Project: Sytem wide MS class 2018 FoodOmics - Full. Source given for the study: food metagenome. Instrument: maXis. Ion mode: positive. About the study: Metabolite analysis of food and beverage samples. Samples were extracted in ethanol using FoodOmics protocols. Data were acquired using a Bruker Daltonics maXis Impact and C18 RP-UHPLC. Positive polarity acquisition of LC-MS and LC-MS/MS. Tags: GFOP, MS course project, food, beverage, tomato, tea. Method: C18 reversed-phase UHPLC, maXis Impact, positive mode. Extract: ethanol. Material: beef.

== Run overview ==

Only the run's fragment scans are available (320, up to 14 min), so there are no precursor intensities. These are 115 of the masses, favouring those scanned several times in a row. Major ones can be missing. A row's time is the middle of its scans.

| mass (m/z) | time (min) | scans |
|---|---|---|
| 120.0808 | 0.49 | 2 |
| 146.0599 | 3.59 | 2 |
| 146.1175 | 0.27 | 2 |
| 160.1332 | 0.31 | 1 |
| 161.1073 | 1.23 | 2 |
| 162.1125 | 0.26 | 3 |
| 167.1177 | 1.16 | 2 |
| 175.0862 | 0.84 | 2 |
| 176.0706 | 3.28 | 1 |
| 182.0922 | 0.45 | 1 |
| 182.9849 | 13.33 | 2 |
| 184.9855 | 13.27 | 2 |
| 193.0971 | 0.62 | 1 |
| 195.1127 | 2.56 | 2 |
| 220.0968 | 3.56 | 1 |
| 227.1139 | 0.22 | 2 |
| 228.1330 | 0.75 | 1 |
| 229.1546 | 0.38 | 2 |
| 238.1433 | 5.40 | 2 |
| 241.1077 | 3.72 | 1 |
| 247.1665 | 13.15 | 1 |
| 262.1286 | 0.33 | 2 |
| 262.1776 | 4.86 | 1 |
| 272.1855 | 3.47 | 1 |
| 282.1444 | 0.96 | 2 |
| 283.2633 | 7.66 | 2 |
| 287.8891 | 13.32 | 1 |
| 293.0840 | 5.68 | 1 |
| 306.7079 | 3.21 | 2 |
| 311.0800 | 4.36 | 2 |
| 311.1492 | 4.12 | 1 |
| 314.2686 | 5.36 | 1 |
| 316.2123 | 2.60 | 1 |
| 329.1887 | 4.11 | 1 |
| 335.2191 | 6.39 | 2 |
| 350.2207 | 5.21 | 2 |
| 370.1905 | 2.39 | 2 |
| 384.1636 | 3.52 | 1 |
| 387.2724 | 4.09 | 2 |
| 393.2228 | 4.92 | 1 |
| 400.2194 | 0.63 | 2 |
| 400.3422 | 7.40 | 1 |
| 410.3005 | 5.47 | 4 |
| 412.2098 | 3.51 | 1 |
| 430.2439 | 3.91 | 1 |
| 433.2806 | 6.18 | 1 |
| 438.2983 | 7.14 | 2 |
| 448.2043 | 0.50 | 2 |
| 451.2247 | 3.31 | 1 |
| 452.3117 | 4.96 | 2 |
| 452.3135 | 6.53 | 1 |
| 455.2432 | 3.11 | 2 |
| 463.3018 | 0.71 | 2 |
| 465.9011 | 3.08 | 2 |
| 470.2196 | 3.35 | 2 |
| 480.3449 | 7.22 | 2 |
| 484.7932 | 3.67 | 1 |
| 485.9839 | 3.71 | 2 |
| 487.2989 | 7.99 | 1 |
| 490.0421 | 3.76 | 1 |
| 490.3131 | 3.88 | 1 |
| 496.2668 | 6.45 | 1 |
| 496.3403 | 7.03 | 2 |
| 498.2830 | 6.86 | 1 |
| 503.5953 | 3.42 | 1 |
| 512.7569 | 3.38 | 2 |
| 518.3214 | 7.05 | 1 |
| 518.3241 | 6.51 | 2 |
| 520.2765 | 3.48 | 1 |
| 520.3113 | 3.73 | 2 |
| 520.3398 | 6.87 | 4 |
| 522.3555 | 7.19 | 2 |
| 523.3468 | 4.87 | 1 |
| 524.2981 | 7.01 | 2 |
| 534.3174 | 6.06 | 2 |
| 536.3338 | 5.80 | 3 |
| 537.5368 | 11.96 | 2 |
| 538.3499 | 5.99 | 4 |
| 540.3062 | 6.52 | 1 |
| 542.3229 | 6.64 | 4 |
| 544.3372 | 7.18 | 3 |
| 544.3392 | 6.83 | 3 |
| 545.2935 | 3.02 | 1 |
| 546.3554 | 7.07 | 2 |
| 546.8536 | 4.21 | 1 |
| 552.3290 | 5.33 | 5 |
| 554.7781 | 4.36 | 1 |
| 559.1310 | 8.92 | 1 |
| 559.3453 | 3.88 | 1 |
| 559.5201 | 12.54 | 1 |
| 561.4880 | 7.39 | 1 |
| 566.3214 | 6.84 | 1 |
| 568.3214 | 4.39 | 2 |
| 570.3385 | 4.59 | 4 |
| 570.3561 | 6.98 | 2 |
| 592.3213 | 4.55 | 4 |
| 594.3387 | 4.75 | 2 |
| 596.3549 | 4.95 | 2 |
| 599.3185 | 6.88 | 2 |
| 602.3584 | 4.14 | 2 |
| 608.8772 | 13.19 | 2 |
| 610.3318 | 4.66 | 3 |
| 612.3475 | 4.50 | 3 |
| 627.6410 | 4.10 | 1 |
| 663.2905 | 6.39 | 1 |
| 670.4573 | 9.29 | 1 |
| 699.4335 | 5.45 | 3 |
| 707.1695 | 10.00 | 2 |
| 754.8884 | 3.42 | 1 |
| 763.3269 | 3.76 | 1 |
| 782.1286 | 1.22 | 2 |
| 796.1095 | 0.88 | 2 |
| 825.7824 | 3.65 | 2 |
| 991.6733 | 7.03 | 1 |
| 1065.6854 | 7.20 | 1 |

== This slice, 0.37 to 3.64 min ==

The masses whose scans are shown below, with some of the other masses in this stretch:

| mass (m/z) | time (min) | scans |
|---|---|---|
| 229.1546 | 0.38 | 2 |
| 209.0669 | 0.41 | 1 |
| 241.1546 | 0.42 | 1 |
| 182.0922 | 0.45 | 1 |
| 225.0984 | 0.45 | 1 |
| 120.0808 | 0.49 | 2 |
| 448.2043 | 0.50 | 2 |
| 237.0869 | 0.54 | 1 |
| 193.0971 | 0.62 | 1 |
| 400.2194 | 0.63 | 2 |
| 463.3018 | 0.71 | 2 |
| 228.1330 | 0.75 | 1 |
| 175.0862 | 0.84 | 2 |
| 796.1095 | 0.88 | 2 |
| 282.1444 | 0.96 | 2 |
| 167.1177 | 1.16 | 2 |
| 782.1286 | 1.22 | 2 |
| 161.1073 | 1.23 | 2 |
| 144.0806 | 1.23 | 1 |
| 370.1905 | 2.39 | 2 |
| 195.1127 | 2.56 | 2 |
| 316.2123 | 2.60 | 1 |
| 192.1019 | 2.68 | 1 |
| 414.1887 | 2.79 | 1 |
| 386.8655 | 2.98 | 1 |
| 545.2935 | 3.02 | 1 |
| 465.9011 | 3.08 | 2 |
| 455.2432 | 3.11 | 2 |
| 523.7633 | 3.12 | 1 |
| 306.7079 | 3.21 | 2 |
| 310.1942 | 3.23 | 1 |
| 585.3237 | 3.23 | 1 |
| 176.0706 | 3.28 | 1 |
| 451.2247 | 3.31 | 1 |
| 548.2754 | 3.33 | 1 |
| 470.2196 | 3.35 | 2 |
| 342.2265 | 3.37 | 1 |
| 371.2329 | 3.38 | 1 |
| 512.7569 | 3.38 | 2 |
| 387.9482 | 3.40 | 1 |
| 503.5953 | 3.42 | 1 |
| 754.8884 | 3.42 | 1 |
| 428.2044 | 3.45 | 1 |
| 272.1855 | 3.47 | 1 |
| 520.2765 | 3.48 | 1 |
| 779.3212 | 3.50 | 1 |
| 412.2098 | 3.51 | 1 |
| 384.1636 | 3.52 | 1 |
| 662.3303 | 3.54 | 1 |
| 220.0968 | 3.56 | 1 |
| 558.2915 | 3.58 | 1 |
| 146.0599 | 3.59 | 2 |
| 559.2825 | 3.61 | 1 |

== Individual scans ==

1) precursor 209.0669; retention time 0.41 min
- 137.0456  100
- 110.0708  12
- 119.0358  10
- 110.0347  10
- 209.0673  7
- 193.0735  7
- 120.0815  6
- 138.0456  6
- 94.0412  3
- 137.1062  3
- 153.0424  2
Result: Ion C8H9N4O3+, likely [M+H]+ of C8H8N4O3; structure open. Likely class: Imidazopyrimidines.
Possible structures for C8H8N4O3 [M+H]+ (probability):
- 3-(6-oxo-1H-purin-9-yl)propanoic acid, O=C(O)CCn1cnc2c(=O)[nH]cnc21 48%
- other 52%
Annotated peaks:
- 110.0347: C4H4N3O+ (loss of C4H5NO2)
- 110.0708: C5H8N3+ (loss of C3HNO3)
- 119.0358: C5H3N4+ (loss of C3H6O3)
- 137.0456: C5H5N4O+ (loss of C3H4O2)
- 209.0673: C8H9N4O3+ precursor

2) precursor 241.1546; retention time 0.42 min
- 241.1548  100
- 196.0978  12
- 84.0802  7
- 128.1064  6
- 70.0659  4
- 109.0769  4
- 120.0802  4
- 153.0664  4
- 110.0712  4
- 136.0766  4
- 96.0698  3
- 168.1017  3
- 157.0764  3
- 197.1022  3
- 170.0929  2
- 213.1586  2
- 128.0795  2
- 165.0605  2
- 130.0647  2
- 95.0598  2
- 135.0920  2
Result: The ion is C12H21N2O3+.
Annotated peaks:
- 70.0659: C4H8N+ (loss of C8H13NO3)
- 84.0802: C5H10N+ (loss of C7H11NO3)
- 95.0598: C5H7N2+ (loss of C7H14O3)
- 109.0769: C6H9N2+ (loss of C6H12O3)
- 120.0802: C8H10N+ (loss of C4H11NO3)
- 128.1064: C7H14NO+ (loss of C5H7NO2)
- 130.0647: C9H8N+
- 135.0920: C8H11N2+ (loss of C4H10O3)
- 136.0766: C8H10NO+ (loss of C4H11NO2)
- 153.0664: C7H9N2O2+ (loss of C5H12O)
- 157.0764: C10H9N2+
- 168.1017: C9H14NO2+ (loss of C3H7NO)
- 196.0978: C10H14NO3+ (loss of C2H7N)
- 241.1548: C12H21N2O3+ precursor

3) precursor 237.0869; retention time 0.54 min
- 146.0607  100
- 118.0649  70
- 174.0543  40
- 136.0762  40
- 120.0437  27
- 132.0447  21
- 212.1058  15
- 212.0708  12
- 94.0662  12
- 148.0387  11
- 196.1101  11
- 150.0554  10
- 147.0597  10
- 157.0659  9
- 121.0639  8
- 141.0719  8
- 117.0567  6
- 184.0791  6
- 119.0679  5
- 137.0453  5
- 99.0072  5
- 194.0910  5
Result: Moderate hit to Formylkynurenine, NC(CC(=O)c1ccccc1NC=O)C(=O)O; C11H12N2O4 as [M+H]+. The formula is firmer than the structure. (Organooxygen compounds).
Annotated peaks:
- 94.0662: C6H8N+ (loss of C5H5NO4)
- 99.0072: C4H3O3+ (loss of C7H10N2O)
- 118.0649: C8H8N+ (loss of C3H5NO4)
- 120.0437: C7H6NO+ (loss of C4H7NO3)
- 132.0447: C8H6NO+ (loss of C3H7NO3)
- 136.0762: C8H10NO+ (loss of C3H3NO3)
- 146.0607: C9H8NO+ (loss of C2H5NO3)
- 148.0387: C8H6NO2+ (loss of C3H7NO2)
- 150.0554: C8H8NO2+ (loss of C3H5NO2)
- 174.0543: C10H8NO2+ (loss of CH5NO2)

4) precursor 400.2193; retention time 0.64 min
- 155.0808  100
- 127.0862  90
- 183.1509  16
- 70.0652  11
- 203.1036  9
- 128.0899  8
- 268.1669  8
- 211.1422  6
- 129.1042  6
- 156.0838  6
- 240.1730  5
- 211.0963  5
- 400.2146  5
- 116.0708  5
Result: Ion C17H30N5O6+, likely [M+H]+ of C17H29N5O6; structure open. Likely class: Polypeptides.
Possible structures for C17H29N5O6 [M+H]+ (probability):
- CC(C)CC(NC(=O)C1CCCN1C(=O)CN)C(=O)NC(CC(N)=O)C(=O)O (in silico) 7%
- CCC(C)C(NC(=O)C1CCCN1C(=O)CN)C(=O)NC(CC(N)=O)C(=O)O (in silico) 3%
- other 90%
Annotated peaks:
- 70.0652: C4H8N+
- 116.0708: C5H10NO2+
- 127.0862: C6H11N2O+
- 155.0808: C7H11N2O2+
- 203.1036: C8H15N2O4+ (loss of C9H15N3O2)
- 211.0963: C11H15O4+ (loss of C6H15N5O2)

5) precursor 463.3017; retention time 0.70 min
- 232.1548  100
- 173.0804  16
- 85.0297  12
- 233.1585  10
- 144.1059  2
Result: The ion is C22H43N2O8+.
Annotated peaks:
- 173.0804: C8H13O4+
- 232.1548: C11H22NO4+

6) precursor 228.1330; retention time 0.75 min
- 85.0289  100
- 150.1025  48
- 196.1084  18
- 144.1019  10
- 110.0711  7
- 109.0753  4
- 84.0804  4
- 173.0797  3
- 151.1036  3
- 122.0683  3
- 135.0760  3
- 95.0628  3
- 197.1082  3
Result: By mass alone: 150.1025 C8H12N3+, 110.0711 C5H8N3+, 85.0289 C4H5O2+. Tentative formulas, best first: C10H18N3O3+ 0.19. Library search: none.

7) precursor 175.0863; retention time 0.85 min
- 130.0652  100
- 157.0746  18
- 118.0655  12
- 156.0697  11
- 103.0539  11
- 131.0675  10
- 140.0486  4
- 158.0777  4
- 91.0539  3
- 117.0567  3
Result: Ion C10H11N2O+, likely [M+H]+ of C10H10N2O; structure open.
Possible structures for C10H10N2O [M+H]+ (probability):
- 2-amino-1-(1H-indol-3-yl)ethanone, NCC(=O)c1c[nH]c2ccccc12 17%
- other 83%
Annotated peaks:
- 103.0539: C8H7+ (loss of C2H4N2O)
- 118.0655: C8H8N+ (loss of C2H3NO)
- 130.0652: C9H8N+ (loss of CH3NO)

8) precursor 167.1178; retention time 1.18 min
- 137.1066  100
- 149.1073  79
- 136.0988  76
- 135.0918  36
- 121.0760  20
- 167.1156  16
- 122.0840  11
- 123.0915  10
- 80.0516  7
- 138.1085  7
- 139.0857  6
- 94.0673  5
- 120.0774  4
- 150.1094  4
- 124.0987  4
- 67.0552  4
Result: Ion C9H15N2O+, likely [M+H]+ of C9H14N2O; structure open. Likely class: Diazines.
Possible structures for C9H14N2O [M+H]+ (probability):
- 2-(3,5,6-trimethylpyrazin-2-yl)ethanol, Cc1nc(C)c(CCO)nc1C 18%
- other 82%
Annotated peaks:
- 121.0760: C7H9N2+ (loss of C2H6O)
- 122.0840: C7H10N2+•
- 123.0915: C7H11N2+ (loss of C2H4O)
- 135.0918: C8H11N2+ (loss of CH4O)
- 136.0988: C8H12N2+•
- 137.1066: C8H13N2+ (loss of CH2O)
- 149.1073: C9H13N2+ (loss of H2O)

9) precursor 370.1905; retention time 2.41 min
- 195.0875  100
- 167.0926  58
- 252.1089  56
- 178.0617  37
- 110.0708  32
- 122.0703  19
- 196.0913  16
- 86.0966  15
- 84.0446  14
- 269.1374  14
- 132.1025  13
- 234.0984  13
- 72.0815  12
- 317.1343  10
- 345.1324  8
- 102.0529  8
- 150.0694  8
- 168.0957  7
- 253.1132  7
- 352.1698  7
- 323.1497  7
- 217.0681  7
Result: By mass alone: 132.1025 C6H14NO2+, 110.0708 C5H8N3+, 86.0966 C5H12N+, 84.0446 C4H6NO+, 72.0815 C4H10N+. Possible markers: 110.0708 (histidine immonium). No formula scored well. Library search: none.

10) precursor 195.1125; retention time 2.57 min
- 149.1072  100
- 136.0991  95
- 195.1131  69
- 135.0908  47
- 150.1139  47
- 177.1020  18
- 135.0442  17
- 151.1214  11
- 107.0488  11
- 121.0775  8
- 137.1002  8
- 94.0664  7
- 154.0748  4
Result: Ion C10H15N2O2+, likely [M+H]+ of C10H14N2O2; structure open.
Annotated peaks:
- 107.0488: C7H7O+ (loss of C3H8N2O)
- 135.0442: C8H7O2+ (loss of C2H8N2)
- 135.0908: C8H11N2+ (loss of C2H4O2)
- 136.0991: C8H12N2+•
- 149.1072: C9H13N2+ (loss of CH2O2)
- 177.1020: C10H13N2O+ (loss of H2O)
- 195.1131: C10H15N2O2+ precursor

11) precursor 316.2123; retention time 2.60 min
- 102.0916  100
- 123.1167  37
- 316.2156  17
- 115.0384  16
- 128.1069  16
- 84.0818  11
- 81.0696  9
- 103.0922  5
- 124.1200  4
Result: Ion C16H30NO5+, likely [M+H]+ of C16H29NO5; structure open. Likely class: Fatty Acyls.
Possible structures for C16H29NO5 [M+H]+ (probability):
- COC(=O)CCC(=O)OCCN1C(C)(C)CC(O)CC1(C)C 11%
- CC1(C)CC(OC(=O)CCCC(=O)O)CC(C)(C)N1CCO (in silico) 3%
- COC(=O)CCC(=O)OC1CC(C)(C)N(CCO)C(C)(C)C1 (in silico) 3%
- other 83%
Annotated peaks:
- 81.0696: C6H9+
- 84.0818: C5H10N+
- 102.0916: C5H12NO+
- 115.0384: C5H7O3+
- 123.1167: C9H15+ (loss of C7H15NO5)
- 128.1069: C7H14NO+ (loss of C9H16O4)
- 316.2156: C16H30NO5+ precursor

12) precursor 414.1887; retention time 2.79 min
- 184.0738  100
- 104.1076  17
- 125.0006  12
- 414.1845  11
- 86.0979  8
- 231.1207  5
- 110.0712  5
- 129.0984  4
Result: Tentatively the lipid LPC 8:1;O2 (C16H32NO9P, [M+H]+).
Annotated peaks:
- 104.1076: C5H14NO+
- 125.0006: C2H6O4P+
- 184.0738: C5H15NO4P+
- 414.1845: C16H33NO9P+ precursor

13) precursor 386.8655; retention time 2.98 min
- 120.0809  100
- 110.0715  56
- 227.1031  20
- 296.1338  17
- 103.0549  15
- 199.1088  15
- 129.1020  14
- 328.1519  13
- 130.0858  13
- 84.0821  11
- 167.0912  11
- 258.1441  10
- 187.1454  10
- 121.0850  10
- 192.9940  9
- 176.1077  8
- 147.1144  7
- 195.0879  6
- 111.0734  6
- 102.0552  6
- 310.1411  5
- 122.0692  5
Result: By mass alone: 120.0809 C8H10N+, 103.0549 C8H7+, 102.0552 C4H8NO2+. Possible markers: 120.0809 (phenylalanine immonium). No formula scored well. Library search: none.

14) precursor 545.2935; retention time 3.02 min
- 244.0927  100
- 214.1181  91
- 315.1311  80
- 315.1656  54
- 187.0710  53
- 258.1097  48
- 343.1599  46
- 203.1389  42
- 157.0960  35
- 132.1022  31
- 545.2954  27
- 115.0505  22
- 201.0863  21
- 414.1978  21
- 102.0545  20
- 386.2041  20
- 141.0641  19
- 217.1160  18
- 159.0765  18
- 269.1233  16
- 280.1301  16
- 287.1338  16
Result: Ion C23H41N6O9+, likely [M+H]+ of C23H40N6O9; structure open.
Annotated peaks:
- 102.0545: C4H8NO2+
- 115.0505: C4H7N2O2+
- 132.1022: C6H14NO2+
- 159.0765: C6H11N2O3+
- 187.0710: C7H11N2O4+
- 201.0863: C8H13N2O4+
- 203.1389: C9H19N2O3+
- 214.1181: C9H16N3O3+
- 244.0927: C9H14N3O5+
- 280.1301: C13H18N3O4+
- 315.1311: C12H19N4O6+
- 343.1599: C14H23N4O6+
- 386.2041: C16H28N5O6+ (loss of C7H13NO3)
- 414.1978: C17H28N5O7+ (loss of C6H13NO2)
- 545.2954: C23H41N6O9+ precursor

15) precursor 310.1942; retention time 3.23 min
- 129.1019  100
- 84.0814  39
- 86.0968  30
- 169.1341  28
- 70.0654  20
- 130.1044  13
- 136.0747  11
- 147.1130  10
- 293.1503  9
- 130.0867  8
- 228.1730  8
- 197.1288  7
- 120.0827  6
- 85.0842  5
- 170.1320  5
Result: By mass alone: 169.1341 C9H17N2O+, 86.0968 C5H12N+, 84.0814 C5H10N+, 70.0654 C4H8N+. Possible markers: 86.0968 (leucine or isoleucine immonium), 84.0814 (lysine or pipecolate immonium), 70.0654 (proline immonium). Tentative formulas, best first: C16H28N3OS+ 0.22. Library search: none.

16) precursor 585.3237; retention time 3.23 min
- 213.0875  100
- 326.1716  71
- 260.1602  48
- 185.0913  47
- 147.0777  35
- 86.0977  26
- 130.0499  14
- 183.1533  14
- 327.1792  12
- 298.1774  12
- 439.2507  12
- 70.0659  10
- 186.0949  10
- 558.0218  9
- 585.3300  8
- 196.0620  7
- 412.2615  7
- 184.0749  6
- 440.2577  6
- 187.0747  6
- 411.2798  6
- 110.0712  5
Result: Ion C26H45N6O9+, likely [M+H]+ of C26H44N6O9; structure open. Likely class: Polypeptides.
Annotated peaks:
- 70.0659: C4H8N+
- 110.0712: C5H8N3+
- 130.0499: C5H8NO3+
- 187.0747: C12H11O2+
- 196.0620: C10H6N5+
- 260.1602: C11H22N3O4+
- 298.1774: C14H24N3O4+
- 326.1716: C15H24N3O5+
- 411.2798: C17H39N4O7+ (loss of C9H6N2O2)
- 412.2615: C24H34N3O3+
- 439.2507: C16H35N6O8+ (loss of C10H10O)
- 585.3300: C26H45N6O9+ precursor

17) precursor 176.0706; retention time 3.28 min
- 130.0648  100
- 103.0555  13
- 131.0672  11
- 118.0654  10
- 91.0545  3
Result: Ion C10H10NO2+, likely [M+H]+ of C10H9NO2; structure open. Likely class: Indoles and derivatives.
Possible structures for C10H9NO2 [M+H]+ (probability):
- Indole-3-acetic acid, O=C(O)Cc1c[nH]c2ccccc12 35%
- other 65%
Annotated peaks:
- 118.0654: C8H8N+ (loss of C2H2O2)
- 130.0648: C9H8N+ (loss of CH2O2)

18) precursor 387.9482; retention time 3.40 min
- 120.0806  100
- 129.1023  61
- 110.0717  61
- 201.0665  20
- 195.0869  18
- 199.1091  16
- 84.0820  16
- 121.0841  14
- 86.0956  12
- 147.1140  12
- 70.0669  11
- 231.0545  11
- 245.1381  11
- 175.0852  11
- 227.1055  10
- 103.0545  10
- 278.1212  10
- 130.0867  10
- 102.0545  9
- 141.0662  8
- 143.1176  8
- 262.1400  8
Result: By mass alone: 141.0662 C6H9N2O2+, 130.0867 C6H12NO2+, 120.0806 C8H10N+, 103.0545 C8H7+, 102.0545 C4H8NO2+, 86.0956 C5H12N+. Possible markers: 120.0806 (phenylalanine immonium). No formula scored well. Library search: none.

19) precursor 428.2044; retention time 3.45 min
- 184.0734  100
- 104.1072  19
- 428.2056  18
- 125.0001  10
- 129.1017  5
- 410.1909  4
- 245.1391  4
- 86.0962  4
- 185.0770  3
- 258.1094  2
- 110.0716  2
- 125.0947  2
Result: Probably LPC 9:1;O2, C17H34NO9P, as [M+H]+.
Annotated peaks:
- 86.0962: C5H12N+
- 104.1072: C5H14NO+
- 125.0001: C2H6O4P+
- 184.0734: C5H15NO4P+
- 245.1391: C12H21O5+ (loss of C5H14NO4P)
- 428.2056: C17H35NO9P+ precursor

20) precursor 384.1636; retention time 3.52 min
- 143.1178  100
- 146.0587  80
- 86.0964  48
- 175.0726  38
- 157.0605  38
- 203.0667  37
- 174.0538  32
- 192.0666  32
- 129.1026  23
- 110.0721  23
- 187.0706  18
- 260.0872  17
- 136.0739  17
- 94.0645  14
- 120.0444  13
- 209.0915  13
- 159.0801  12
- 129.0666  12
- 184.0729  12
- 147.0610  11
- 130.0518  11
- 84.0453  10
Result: By mass alone: 157.0605 C6H9N2O3+, 129.1026 C6H13N2O+, 94.0645 C6H8N+, 86.0964 C5H12N+, 84.0453 C4H6NO+. No formula scored well. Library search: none.

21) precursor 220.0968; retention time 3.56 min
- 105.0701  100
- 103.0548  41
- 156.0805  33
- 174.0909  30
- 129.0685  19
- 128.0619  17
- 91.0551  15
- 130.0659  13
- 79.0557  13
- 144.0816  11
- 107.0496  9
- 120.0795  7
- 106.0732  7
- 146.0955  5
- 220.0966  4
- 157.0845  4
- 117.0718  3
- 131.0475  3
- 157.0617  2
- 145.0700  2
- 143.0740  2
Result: The ion is C12H14NO3+. Likely class: Carboxylic acids and derivatives.
Annotated peaks:
- 91.0551: C7H7+ (loss of C5H7NO3)
- 103.0548: C8H7+ (loss of C4H7NO3)
- 105.0701: C8H9+ (loss of C4H5NO3)
- 107.0496: C7H7O+ (loss of C5H7NO2)
- 128.0619: C10H8+•
- 130.0659: C9H8N+ (loss of C3H6O3)
- 144.0816: C10H10N+ (loss of C2H4O3)
- 156.0805: C11H10N+ (loss of CH2O2 + H2O)
- 174.0909: C11H12NO+ (loss of CH2O2)
- 220.0966: C12H14NO3+ precursor

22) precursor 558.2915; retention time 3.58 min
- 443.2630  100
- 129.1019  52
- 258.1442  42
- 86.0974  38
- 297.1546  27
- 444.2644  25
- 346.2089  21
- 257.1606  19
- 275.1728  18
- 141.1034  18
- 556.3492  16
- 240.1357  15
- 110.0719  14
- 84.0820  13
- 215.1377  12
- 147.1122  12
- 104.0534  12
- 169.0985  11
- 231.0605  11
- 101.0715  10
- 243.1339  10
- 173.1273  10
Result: By mass alone: 147.1122 C6H15N2O2+, 101.0715 C4H9N2O+, 86.0974 C5H12N+. Possible markers: 86.0974 (leucine or isoleucine immonium). No formula scored well. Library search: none.

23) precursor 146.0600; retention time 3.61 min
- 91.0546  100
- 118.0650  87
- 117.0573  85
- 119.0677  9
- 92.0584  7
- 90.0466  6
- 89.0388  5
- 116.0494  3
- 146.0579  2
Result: The ion is C9H8NO+.
Annotated peaks:
- 89.0388: C7H5+ (loss of C2H3NO)
- 91.0546: C7H7+ (loss of C2HNO)
- 117.0573: C8H7N+•
- 118.0650: C8H8N+ (loss of CO)

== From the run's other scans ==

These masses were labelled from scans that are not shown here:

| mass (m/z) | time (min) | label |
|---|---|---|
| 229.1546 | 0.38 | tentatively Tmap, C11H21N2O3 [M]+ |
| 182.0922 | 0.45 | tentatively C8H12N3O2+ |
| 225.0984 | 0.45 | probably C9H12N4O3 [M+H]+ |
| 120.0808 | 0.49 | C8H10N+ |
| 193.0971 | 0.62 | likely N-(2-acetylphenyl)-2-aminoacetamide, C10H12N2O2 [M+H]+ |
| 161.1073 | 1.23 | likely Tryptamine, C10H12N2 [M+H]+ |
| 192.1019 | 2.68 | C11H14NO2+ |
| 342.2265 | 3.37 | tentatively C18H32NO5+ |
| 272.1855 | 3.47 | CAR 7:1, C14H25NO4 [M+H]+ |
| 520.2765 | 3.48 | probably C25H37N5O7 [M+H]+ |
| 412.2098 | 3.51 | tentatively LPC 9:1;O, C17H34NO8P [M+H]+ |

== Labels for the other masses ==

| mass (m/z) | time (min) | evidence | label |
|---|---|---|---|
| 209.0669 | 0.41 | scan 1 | probably C8H8N4O3 [M+H]+ |
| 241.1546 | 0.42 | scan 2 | C12H21N2O3+ |
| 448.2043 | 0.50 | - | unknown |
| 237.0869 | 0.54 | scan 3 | tentatively Formylkynurenine or an isomer, C11H12N2O4 [M+H]+ |
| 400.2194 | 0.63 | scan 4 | probably C17H29N5O6 [M+H]+ |
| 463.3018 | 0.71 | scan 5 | C22H43N2O8+ |
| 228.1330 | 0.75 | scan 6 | unknown |
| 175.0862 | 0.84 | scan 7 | probably C10H10N2O [M+H]+ |
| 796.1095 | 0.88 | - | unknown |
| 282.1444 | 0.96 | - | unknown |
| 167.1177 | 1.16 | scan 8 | probably C9H14N2O [M+H]+ |
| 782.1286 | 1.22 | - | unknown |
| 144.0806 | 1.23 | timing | probably [M+H-NH3]+ of the molecule that gives 161.1073 (likely Tryptamine) |
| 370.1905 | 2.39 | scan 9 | unknown |
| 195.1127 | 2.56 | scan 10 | probably C10H14N2O2 [M+H]+ |
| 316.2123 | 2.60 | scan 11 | probably C16H29NO5 [M+H]+ |
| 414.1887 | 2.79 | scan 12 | tentatively LPC 8:1;O2, C16H32NO9P [M+H]+ |
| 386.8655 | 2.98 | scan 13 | unknown |
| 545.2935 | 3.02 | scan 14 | probably C23H40N6O9 [M+H]+ |
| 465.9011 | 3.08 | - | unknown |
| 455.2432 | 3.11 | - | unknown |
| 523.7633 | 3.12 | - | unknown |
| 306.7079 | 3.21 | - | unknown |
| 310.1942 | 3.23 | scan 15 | unknown |
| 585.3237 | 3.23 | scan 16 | probably C26H44N6O9 [M+H]+ |
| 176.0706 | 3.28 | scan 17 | probably C10H9NO2 [M+H]+ |
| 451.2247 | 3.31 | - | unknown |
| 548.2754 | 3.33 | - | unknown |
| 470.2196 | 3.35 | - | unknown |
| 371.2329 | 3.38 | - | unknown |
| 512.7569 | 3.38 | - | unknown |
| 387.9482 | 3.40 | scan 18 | unknown |
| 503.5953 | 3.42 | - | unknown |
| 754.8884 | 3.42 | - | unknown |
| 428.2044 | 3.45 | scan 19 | likely LPC 9:1;O2, C17H34NO9P [M+H]+ |
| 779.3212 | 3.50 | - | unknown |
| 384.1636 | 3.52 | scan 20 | unknown |
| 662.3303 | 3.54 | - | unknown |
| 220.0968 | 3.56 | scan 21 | C12H14NO3+ |
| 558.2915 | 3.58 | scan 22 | unknown |
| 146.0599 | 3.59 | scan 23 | C9H8NO+ |
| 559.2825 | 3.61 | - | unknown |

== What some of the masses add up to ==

- At 1.23 min, 2 masses probably come from one molecule, likely Tryptamine (C10H12N2): 161.1073 [M+H]+ and 144.0806 [M+H-NH3]+.